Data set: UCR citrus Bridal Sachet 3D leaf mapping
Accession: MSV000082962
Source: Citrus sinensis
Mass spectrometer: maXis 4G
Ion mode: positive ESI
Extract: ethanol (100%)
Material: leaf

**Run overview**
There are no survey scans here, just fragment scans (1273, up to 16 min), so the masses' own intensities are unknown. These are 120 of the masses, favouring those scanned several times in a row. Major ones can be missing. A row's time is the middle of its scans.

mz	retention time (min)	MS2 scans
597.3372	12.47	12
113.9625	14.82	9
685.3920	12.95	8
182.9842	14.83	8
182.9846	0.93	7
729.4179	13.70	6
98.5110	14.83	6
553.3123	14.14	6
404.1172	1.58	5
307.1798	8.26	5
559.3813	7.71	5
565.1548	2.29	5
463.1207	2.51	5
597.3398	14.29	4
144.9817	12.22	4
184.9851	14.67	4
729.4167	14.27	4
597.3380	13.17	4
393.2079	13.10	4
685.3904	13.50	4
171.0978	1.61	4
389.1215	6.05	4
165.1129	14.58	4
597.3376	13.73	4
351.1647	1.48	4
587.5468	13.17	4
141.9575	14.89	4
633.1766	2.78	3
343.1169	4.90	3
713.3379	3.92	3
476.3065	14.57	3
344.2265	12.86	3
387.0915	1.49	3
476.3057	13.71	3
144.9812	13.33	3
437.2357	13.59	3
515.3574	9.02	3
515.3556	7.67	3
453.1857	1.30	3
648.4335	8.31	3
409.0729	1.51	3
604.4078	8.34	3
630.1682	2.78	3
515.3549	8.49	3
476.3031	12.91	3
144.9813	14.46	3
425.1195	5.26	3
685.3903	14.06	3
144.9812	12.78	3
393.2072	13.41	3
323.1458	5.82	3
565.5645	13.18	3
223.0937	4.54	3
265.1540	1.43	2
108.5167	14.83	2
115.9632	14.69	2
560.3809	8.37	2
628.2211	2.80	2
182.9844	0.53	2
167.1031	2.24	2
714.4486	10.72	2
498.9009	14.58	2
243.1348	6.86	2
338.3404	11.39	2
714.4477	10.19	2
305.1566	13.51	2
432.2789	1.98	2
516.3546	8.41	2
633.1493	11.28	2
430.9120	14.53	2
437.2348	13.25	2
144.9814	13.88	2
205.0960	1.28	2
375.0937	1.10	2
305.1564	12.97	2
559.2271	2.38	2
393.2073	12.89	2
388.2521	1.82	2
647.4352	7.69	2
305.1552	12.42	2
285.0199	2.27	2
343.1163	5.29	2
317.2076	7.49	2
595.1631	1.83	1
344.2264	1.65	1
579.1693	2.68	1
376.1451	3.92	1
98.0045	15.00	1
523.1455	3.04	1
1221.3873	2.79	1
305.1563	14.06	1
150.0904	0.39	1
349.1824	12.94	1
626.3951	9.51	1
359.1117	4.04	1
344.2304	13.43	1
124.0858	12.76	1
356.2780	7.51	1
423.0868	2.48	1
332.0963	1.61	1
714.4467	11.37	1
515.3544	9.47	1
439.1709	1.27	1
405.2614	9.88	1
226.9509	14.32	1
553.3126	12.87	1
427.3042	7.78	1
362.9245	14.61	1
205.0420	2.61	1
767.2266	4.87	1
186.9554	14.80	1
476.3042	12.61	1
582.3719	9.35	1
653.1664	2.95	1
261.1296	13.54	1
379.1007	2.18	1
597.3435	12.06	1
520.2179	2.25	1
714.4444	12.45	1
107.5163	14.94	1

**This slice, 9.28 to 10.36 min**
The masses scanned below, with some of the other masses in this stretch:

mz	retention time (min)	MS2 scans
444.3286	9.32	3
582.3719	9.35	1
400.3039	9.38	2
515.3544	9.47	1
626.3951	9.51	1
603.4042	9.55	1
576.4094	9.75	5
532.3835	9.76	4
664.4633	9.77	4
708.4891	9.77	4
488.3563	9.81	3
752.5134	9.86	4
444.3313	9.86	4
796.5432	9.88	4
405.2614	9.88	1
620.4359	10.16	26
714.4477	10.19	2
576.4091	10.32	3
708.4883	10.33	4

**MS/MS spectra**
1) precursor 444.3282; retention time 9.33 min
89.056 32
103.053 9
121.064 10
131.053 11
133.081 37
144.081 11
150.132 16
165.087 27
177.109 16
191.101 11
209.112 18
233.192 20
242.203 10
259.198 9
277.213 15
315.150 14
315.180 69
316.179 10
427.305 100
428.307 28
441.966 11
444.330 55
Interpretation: Ion formula C24H46NO6+; adduct and structure open. A better scan would help confirm this.

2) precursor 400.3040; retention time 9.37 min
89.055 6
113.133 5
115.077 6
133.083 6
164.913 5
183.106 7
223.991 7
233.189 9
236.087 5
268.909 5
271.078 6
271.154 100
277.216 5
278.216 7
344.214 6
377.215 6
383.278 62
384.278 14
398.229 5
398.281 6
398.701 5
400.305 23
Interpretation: Best ion formula, uncertain: C22H42NO5+. Confidence 0.87.
Peaks:
- 400.305: C22H42NO5+ precursor
- 383.278: C22H39O5+ (NH3 lost)
- 271.154: C14H23O5+
- 113.133: C8H17+

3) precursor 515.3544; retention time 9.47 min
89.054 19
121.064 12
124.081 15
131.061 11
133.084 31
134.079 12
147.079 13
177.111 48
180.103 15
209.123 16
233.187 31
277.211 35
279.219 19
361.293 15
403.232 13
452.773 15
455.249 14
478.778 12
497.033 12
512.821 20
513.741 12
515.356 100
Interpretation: Best ion formula, uncertain: C28H51O8+. A better scan would help confirm this. Some main peaks are unassigned, so the spectrum may be mixed.

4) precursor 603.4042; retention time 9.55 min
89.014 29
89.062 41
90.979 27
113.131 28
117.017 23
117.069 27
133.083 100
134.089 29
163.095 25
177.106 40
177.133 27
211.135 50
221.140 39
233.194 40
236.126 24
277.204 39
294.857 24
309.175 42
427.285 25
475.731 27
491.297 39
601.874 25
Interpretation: Ion formula C32H59O10+; adduct and structure open. This ion alone may not settle the call.

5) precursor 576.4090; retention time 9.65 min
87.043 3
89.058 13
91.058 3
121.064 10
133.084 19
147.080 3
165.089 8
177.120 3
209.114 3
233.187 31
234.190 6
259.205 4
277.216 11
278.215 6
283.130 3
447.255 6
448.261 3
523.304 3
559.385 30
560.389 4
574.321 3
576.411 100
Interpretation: Tentatively Anapoe-X-114, CC(C)(C)CC(C)(C)c1ccc(OCCOCCOCCOCCOCCOCCOCCOCCO)cc1 (C30H54O9, [M+NH4]+). Confidence 0.55.
Possible structures for C30H54O9 [M+NH4]+ (probability):
- Anapoe-X-114, CC(C)(C)CC(C)(C)c1ccc(OCCOCCOCCOCCOCCOCCOCCOCCO)cc1 (0.55)
- CCCCCCCCc1ccc(OCCOCCOCCOCCOCCOCCOCCOCCO)cc1 (0.04)
- not listed (0.41)
Peaks:
- 576.411: C30H58NO9+ precursor
- 559.385: C30H55O9+ (NH3 lost)
- 447.255: C22H39O9+
- 283.130: C18H19O3+
- 277.216: C18H29O2+
- 259.205: C18H27O+
- 147.080: C10H11O+
- 133.084: C6H13O3+
- 89.058: C4H9O2+
- 87.043: C4H7O2+

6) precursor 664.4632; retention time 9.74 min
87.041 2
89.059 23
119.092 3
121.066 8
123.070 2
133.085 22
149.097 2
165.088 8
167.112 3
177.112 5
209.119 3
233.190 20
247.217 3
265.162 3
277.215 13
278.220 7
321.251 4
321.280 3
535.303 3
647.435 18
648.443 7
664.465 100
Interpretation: Tentatively Oxtoxynol-10, CC(C)(C)CC(C)(C)c1ccc(OCCOCCOCCOCCOCCOCCOCCOCCOCCOCCO)cc1 (C34H62O11, [M+NH4]+). Confidence 0.56.
Possible structures for C34H62O11 [M+NH4]+ (probability):
- Oxtoxynol-10, CC(C)(C)CC(C)(C)c1ccc(OCCOCCOCCOCCOCCOCCOCCOCCOCCOCCO)cc1 (0.56)
- CCCCCCCCc1ccc(OCCOCCOCCOCCOCCOCCOCCOCCOCCOCCO)cc1 (0.10)
- CCCCCC(C)(C)c1ccc(OCCOCCOCCOCCOCCOCCOCCOCCOCCOCCO)cc1 (0.04)
- not listed (0.30)
Peaks:
- 664.465: C34H66NO11+ precursor
- 647.435: C34H63O11+ (NH3 lost)
- 321.280: C21H37O2+
- 277.215: C18H29O2+
- 265.162: C12H25O6+
- 149.097: C10H13O+
- 133.085: C6H13O3+
- 89.059: C4H9O2+

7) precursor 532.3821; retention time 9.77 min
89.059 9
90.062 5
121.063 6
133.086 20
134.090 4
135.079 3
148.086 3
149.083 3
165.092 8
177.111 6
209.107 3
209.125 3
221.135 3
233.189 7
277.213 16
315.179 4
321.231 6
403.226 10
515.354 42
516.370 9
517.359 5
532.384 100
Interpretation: Tentatively CC(C)(C)CC(C)(C)c1ccc(OCCOCCOCCOCCOCCOCCOCCO)cc1 (C28H50O8, [M+NH4]+). A better scan would help confirm this. Confidence 0.61.
Possible structures for C28H50O8 [M+NH4]+ (probability):
- CC(C)(C)CC(C)(C)c1ccc(OCCOCCOCCOCCOCCOCCOCCO)cc1 (0.61)
- CCCCCCCCc1ccc(OCCOCCOCCOCCOCCOCCOCCO)cc1 (0.03)
- not listed (0.36)
Peaks:
- 532.384: C28H54NO8+ precursor
- 515.354: C28H51O8+ (NH3 lost)
- 315.179: C16H27O6+
- 277.213: C18H29O2+
- 135.079: C9H11O+

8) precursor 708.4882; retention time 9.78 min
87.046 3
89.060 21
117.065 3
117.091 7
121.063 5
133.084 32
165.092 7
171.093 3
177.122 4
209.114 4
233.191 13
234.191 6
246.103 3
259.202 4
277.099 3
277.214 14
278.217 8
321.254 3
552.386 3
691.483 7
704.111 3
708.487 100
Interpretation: Best ion formula, uncertain: C36H70NO12+. Confidence 0.58.
Peaks:
- 708.487: C36H70NO12+ precursor
- 321.254: C24H33+
- 277.214: C18H29O2+
- 277.099: C22H13+
- 133.084: C6H13O3+
- 117.091: C6H13O2+
- 89.060: C4H9O2+

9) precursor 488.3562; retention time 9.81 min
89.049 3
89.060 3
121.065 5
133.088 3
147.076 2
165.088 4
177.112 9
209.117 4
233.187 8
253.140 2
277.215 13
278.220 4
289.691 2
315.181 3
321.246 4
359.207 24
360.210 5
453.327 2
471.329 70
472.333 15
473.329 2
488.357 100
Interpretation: [M+NH4]+ of C26H46O7, probably CC(C)(C)CC(C)(C)c1ccc(OCCOCCOCCOCCOCCOCCO)cc1. Confidence 0.75. Class: Benzene and substituted derivatives.
Possible structures for C26H46O7 [M+NH4]+ (probability):
- CC(C)(C)CC(C)(C)c1ccc(OCCOCCOCCOCCOCCOCCO)cc1 (0.75)
- not listed (0.25)
Peaks:
- 488.357: C26H50NO7+ precursor
- 471.329: C26H47O7+ (NH3 lost)
- 359.207: C18H31O7+ (piece *c1ccc(OCCOCCOCCOCCOCCOCCO)cc1)
- 315.181: C16H27O6+
- 209.117: C12H17O3+

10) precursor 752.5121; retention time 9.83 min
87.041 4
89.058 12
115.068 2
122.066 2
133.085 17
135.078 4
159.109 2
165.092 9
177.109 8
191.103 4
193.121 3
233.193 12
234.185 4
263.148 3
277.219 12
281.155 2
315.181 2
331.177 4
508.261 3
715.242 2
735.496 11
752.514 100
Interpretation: Best ion formula, uncertain: C38H74NO13+. A better scan would help confirm this.

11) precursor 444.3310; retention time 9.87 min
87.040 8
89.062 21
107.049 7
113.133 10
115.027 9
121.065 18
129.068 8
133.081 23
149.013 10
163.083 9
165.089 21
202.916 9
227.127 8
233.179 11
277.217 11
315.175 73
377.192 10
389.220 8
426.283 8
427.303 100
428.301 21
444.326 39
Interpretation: Ion formula C24H46NO6+; adduct and structure open. A better scan would help confirm this. Confidence 0.97.
Peaks:
- 444.326: C24H46NO6+ precursor
- 428.301: C23H42NO6+ (CH4 lost)
- 427.303: C24H43O6+ (NH3 lost)
- 227.127: C12H19O4+
- 129.068: C10H9+
- 113.133: C8H17+
- 107.049: C7H7O+

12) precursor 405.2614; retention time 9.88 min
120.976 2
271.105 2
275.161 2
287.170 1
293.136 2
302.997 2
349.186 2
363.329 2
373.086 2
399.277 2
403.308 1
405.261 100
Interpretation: Best ion formula, uncertain: C22H38NaO5+. This ion alone may not settle the call.

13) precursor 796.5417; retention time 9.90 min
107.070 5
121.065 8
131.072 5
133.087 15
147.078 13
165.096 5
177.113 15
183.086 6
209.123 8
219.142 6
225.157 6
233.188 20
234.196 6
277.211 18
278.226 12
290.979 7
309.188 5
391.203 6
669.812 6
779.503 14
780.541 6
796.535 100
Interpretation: Best ion formula, uncertain: C40H78NO14+. A better scan would help confirm this.

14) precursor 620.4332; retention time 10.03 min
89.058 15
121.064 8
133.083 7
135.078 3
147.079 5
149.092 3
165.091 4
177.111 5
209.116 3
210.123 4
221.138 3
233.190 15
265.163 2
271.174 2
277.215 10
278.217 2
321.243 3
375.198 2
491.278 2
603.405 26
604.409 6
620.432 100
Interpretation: Tentatively Igepal CA, CC(C)(C)CC(C)(C)c1ccc(OCCOCCOCCOCCOCCOCCOCCOCCOCCO)cc1 (C32H58O10, [M+NH4]+). Confidence 0.56.
Possible structures for C32H58O10 [M+NH4]+ (probability):
- Igepal CA, CC(C)(C)CC(C)(C)c1ccc(OCCOCCOCCOCCOCCOCCOCCOCCOCCO)cc1 (0.56)
- CCCCCCCCc1ccc(OCCOCCOCCOCCOCCOCCOCCOCCOCCO)cc1 (0.13)
- not listed (0.31)
Peaks:
- 620.432: C32H62NO10+ precursor
- 603.405: C32H59O10+ (NH3 lost)
- 375.198: C18H31O8+
- 321.243: C20H33O3+
- 277.215: C18H29O2+
- 265.163: C12H25O6+
- 221.138: C10H21O5+
- 209.116: C12H17O3+
- 147.079: C10H11O+
- 135.078: C9H11O+
- 89.058: C4H9O2+

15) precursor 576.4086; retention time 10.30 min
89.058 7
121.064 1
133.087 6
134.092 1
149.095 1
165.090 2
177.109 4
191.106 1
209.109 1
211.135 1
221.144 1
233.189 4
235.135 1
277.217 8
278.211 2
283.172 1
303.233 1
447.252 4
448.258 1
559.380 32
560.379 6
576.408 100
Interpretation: Tentatively Anapoe-X-114, CC(C)(C)CC(C)(C)c1ccc(OCCOCCOCCOCCOCCOCCOCCOCCO)cc1 (C30H54O9, [M+NH4]+). Confidence 0.56. Class: Benzene and substituted derivatives.
Possible structures for C30H54O9 [M+NH4]+ (probability):
- Anapoe-X-114, CC(C)(C)CC(C)(C)c1ccc(OCCOCCOCCOCCOCCOCCOCCOCCO)cc1 (0.56)
- CCCCCCCCc1ccc(OCCOCCOCCOCCOCCOCCOCCOCCO)cc1 (0.04)
- not listed (0.40)
Peaks:
- 576.408: C30H58NO9+ precursor
- 560.379: C29H54NO9+ (CH4 lost)
- 559.380: C30H55O9+ (NH3 lost)
- 283.172: C12H27O7+
- 278.211: C17H28NO2+
- 277.217: C18H29O2+
- 133.087: C6H13O3+

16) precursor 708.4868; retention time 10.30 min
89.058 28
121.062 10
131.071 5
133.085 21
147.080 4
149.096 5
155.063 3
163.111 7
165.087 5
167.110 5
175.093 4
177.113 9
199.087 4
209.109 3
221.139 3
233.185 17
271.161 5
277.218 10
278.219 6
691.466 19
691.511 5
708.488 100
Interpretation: Ion formula C36H70NO12+; adduct and structure open. A better scan would help confirm this. Confidence 0.93.
Peaks:
- 708.488: C36H70NO12+ precursor
- 691.466: C36H67O12+ (NH3 lost)
- 277.218: C18H29O2+
- 221.139: C10H21O5+
- 163.111: C11H15O+
- 149.096: C10H13O+
- 147.080: C10H11O+
- 133.085: C6H13O3+
- 131.071: C6H11O3+
- 89.058: C4H9O2+

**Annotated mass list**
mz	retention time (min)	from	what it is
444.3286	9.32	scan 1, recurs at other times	probably C24H46NO6+ (perhaps background, or a peak's tail)
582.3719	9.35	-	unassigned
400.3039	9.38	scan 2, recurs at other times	tentatively C22H42NO5+ (perhaps background, or a peak's tail)
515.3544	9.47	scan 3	tentatively C28H51O8+ (the spectrum may be mixed)
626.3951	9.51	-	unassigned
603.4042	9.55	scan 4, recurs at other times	probably C32H59O10+ (perhaps background, or a peak's tail)
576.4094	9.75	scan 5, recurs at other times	tentatively Anapoe-X-114, C30H54O9 [M+NH4]+, usually a lab contaminant (perhaps background, or a peak's tail)
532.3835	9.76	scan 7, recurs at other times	tentatively CC(C)(C)CC(C)(C)c1ccc(OCCOCCOCCOCCOCCOCCOCCO)cc1, C28H50O8 [M+NH4]+, usually a lab contaminant (perhaps background, or a peak's tail)
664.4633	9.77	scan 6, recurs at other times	tentatively Oxtoxynol-10, C34H62O11 [M+NH4]+, usually a lab contaminant (perhaps background, or a peak's tail)
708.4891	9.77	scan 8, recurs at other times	tentatively C36H70NO12+ (perhaps background, or a peak's tail)
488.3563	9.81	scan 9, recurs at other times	likely CC(C)(C)CC(C)(C)c1ccc(OCCOCCOCCOCCOCCOCCO)cc1, C26H46O7 [M+NH4]+, usually a lab contaminant (perhaps background, or a peak's tail)
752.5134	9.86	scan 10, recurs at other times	tentatively C38H74NO13+ (perhaps background, or a peak's tail)
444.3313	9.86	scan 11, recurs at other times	probably C24H46NO6+ (perhaps background, or a peak's tail)
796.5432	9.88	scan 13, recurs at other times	tentatively C40H78NO14+ (perhaps background, or a peak's tail)
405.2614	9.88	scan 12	tentatively C22H38NaO5+
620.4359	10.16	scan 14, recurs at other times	tentatively Igepal CA, C32H58O10 [M+NH4]+, usually a lab contaminant (perhaps background, or a peak's tail)
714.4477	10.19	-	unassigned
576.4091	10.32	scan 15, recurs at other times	tentatively Anapoe-X-114, C30H54O9 [M+NH4]+, usually a lab contaminant (perhaps background, or a peak's tail)
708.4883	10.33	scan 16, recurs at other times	probably C36H70NO12+ (perhaps background, or a peak's tail)